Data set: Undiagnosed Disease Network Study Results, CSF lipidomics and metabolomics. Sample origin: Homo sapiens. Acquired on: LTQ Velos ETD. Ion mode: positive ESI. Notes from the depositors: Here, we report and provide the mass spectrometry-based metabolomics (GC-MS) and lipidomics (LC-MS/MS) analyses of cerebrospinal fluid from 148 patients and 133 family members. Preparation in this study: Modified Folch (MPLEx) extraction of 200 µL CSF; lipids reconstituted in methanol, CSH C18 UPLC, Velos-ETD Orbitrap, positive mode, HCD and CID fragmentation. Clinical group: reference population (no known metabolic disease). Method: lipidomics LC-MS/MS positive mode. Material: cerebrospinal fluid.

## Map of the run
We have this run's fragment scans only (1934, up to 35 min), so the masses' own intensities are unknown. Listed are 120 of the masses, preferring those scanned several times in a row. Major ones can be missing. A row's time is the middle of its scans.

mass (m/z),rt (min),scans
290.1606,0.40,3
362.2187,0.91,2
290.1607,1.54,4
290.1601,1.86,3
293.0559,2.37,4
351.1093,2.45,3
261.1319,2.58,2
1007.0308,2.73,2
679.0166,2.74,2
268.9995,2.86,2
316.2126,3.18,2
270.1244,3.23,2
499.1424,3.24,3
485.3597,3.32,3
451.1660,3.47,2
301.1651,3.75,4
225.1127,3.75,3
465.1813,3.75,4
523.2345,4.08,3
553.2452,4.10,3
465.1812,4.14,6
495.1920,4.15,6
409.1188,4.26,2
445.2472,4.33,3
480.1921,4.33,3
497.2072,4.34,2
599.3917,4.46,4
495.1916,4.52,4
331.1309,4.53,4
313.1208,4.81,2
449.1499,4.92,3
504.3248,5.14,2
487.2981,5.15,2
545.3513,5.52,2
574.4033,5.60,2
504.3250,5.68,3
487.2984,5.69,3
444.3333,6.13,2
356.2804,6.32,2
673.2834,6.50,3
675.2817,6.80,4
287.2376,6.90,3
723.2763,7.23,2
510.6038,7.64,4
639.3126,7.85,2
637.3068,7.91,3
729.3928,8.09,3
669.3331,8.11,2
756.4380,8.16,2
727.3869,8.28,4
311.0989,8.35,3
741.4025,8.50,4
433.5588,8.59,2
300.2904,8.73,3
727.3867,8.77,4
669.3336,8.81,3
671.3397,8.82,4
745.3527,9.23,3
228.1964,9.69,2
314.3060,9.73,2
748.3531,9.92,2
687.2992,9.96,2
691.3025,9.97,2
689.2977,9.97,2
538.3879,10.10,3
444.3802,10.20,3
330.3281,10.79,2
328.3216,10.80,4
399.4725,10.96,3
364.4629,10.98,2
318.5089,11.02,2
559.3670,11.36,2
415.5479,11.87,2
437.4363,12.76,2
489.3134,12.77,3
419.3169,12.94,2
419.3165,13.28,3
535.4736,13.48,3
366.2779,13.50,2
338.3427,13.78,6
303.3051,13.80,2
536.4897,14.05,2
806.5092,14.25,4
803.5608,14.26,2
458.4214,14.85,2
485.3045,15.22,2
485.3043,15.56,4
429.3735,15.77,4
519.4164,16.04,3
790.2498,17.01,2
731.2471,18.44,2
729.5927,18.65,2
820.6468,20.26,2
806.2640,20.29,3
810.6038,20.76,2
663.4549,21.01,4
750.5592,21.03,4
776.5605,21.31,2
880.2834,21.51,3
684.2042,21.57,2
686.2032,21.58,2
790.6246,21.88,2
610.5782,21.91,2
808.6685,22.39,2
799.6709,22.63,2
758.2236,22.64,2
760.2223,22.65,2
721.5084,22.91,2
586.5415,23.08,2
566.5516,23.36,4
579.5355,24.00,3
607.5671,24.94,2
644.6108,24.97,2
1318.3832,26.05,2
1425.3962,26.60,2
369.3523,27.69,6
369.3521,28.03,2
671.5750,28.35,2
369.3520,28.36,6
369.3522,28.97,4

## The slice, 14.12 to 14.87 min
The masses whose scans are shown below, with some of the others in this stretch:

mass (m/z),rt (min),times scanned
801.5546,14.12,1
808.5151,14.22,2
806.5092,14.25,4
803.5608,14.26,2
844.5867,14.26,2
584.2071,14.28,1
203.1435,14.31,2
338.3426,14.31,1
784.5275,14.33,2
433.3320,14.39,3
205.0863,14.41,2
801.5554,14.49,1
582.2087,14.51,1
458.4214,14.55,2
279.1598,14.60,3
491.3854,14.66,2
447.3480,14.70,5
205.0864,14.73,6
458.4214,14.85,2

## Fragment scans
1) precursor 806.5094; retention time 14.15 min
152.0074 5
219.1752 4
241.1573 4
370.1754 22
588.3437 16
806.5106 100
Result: Tentatively CC(C)Cc1cc(Cn2c(=O)n(Cc3cc(CC(C)C)c(O)c(C(C)(C)C)c3)c(=O)n(Cc3cc(CC(C)C)c(O)c(C(C)(C)C)c3)c2=O)cc(C(C)(C)C)c1O or a related isomer (C48H69N3O6, [M+Na]+). Likely class: Benzene and substituted derivatives.
Annotated peaks:
  152.0074: C3H3N3NaO3+
  219.1752: C15H23O+
  241.1573: C15H22NaO+
  806.5106: precursor

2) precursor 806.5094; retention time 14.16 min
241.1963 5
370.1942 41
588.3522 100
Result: Ion C48H69N3NaO6+, likely [M+Na]+ of C48H69N3O6; structure open. Likely class: Benzene and substituted derivatives. This scan alone may not settle the call.
Annotated peaks:
  241.1963: C18H25+
  370.1942: C15H29N3NaO6+
  588.3522: C34H49N2NaO5+•

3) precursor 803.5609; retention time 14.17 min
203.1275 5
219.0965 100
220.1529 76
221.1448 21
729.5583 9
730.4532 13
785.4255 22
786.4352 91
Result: Best ion formula, uncertain: C48H73N4O6+. What was isolated is the M+2 isotope of that ion.

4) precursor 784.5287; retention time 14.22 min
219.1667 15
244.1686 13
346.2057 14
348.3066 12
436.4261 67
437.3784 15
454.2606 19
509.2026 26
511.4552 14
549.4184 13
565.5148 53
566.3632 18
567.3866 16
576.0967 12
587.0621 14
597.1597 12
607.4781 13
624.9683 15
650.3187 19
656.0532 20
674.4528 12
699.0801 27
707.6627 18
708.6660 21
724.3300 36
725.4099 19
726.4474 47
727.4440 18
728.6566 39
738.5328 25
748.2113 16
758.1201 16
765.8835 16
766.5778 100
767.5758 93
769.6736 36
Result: Comes out with scan 1, and together they fit one molecule, C48H69N3O6, as [M+Na]+ there and [M+H]+ here. That would make the ion C48H70N3O6+.

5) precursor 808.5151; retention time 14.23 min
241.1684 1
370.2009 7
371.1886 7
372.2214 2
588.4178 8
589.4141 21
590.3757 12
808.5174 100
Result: Best ion formula, uncertain: C48H69N3NaO6+. What was isolated is the M+2 isotope of that ion.

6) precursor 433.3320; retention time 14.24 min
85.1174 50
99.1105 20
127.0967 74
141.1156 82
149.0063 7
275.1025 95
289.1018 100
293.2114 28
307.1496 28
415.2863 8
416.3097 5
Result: Best ion formula, uncertain: C27H45O4+. This scan alone may not settle the call. Some main peaks are unassigned, so the spectrum may be mixed.

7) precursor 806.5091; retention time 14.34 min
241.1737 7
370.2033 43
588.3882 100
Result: Ion C48H69N3NaO6+, likely [M+Na]+ of C48H69N3O6; structure open. Likely class: Benzene and substituted derivatives. This scan alone may not settle the call.
Annotated peaks:
  588.3882: C35H53N2NaO4+•

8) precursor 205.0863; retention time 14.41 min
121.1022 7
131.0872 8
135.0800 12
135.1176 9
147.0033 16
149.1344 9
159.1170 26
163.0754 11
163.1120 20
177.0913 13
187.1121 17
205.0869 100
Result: Best ion formula, uncertain: C12H13O3+. This scan alone may not settle the call.

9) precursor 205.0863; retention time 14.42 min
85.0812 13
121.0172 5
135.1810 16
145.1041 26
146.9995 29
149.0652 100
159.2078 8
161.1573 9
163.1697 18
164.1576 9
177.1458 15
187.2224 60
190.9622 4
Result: Best ion formula, uncertain: C12H13O3+. This scan alone may not settle the call. Some main peaks are unassigned, so the spectrum may be mixed.

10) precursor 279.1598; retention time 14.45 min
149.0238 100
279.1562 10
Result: Tentatively Dibutyl phthalate, CCCCOC(=O)c1ccccc1C(=O)OCCCC or a related isomer (C16H22O4, [M+H]+). Likely class: Benzene and substituted derivatives.
Annotated peaks:
  149.0238: C8H5O3+
  279.1562: precursor

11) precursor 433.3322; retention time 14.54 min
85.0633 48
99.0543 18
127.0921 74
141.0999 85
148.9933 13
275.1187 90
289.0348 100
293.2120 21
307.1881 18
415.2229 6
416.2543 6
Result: Best ion formula, uncertain: C27H45O4+. This scan alone may not settle the call. Some main peaks are unassigned, so the spectrum may be mixed.

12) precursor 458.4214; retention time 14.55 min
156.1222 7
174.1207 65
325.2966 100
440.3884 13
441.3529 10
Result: Ion C27H56NO4+, likely [M+H]+ of C27H55NO4; structure open. Likely class: Fatty Acyls. This scan alone may not settle the call.

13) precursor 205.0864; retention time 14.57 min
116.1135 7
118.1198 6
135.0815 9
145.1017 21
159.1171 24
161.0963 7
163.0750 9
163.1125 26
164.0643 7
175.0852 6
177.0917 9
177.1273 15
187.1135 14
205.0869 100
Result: Best ion formula, uncertain: C12H13O3+. This scan alone may not settle the call.

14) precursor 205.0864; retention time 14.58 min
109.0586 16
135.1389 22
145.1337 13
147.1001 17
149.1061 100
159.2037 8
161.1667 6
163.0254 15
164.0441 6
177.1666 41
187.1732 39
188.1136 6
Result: Best ion formula, uncertain: C12H13O3+. This scan alone may not settle the call. Some main peaks are unassigned, so the spectrum may be mixed.

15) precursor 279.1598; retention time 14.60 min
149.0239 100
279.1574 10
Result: Ion C16H23O4+, likely [M+H]+ of C16H22O4; structure open. Likely class: Benzene and substituted derivatives.
Annotated peaks:
  149.0239: C8H5O3+
  279.1574: precursor
Candidates for C16H22O4 [M+H]+, with the chance of each:
  Dibutyl phthalate, CCCCOC(=O)c1ccccc1C(=O)OCCCC, p=34%
  Diisobutyl phthalate, CC(C)COC(=O)c1ccccc1C(=O)OCC(C)C, p=6%
  Octyl hydrogen phthalate, CCCCCCCCOC(=O)c1ccccc1C(=O)O, p=5%
  other, p=55%

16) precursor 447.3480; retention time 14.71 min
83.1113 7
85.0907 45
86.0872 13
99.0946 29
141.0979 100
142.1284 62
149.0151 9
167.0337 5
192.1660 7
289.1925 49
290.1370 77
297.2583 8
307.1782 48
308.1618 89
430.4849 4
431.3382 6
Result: Best ion formula, uncertain: C28H47O4+. This scan alone may not settle the call. Some main peaks are unassigned, so the spectrum may be mixed.

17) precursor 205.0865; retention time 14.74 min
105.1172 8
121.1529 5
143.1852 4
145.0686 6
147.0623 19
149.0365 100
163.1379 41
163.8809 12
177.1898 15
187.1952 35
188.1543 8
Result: Best ion formula, uncertain: C12H13O3+. This scan alone may not settle the call. Some main peaks are unassigned, so the spectrum may be mixed.

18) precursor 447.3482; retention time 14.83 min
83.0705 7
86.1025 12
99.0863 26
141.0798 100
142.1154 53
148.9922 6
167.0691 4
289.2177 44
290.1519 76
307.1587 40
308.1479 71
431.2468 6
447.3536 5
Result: Best ion formula, uncertain: C28H47O4+. This scan alone may not settle the call. Some main peaks are unassigned, so the spectrum may be mixed.

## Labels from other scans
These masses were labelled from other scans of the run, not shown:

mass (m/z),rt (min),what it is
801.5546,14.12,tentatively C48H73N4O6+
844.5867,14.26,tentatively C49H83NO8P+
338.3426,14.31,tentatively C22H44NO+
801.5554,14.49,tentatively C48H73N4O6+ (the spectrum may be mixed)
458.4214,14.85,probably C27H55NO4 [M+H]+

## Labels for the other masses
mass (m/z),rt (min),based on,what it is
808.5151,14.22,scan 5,perhaps an isotope peak of C48H69N3NaO6+
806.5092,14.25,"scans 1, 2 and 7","tentatively CC(C)Cc1cc(Cn2c(=O)n(Cc3cc(CC(C)C)c(O)c(C(C)(C)C)c3)c(=O)n(Cc3cc(CC(C)C)c(O)c(C(C)(C)C)c3)c2=O)cc(C(C)(C)C)c1O or an isomer, C48H69N3O6 [M+Na]+, usually a lab contaminant"
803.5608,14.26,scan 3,perhaps an isotope peak of C48H73N4O6+
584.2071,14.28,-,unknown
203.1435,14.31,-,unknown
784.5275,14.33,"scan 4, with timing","probably [M+H]+ of the molecule that gives 806.5092 (C48H69N3O6), usually a lab contaminant"
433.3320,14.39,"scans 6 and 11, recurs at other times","tentatively C27H45O4+ (the spectrum may be mixed) (perhaps background, or a peak's tail)"
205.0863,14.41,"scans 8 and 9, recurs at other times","tentatively C12H13O3+ (perhaps background, or a peak's tail)"
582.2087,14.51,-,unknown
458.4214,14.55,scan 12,probably C27H55NO4 [M+H]+
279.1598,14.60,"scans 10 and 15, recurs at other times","tentatively Dibutyl phthalate or an isomer, C16H22O4 [M+H]+, usually a lab contaminant (perhaps background, or a peak's tail)"
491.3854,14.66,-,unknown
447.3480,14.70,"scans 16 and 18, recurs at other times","tentatively C28H47O4+ (the spectrum may be mixed) (perhaps background, or a peak's tail)"
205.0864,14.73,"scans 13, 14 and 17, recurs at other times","tentatively C12H13O3+ (perhaps background, or a peak's tail)"

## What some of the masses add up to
- At 14.25 min, 2 masses probably come from one molecule, tentatively CC(C)Cc1cc(Cn2c(=O)n(Cc3cc(CC(C)C)c(O)c(C(C)(C)C)c3)c(=O)n(Cc3cc(CC(C)C)c(O)c(C(C)(C)C)c3)c2=O)cc(C(C)(C)C)c1O or an isomer (C48H69N3O6), usually a lab contaminant: 806.5092 [M+Na]+ and 784.5275 [M+H]+.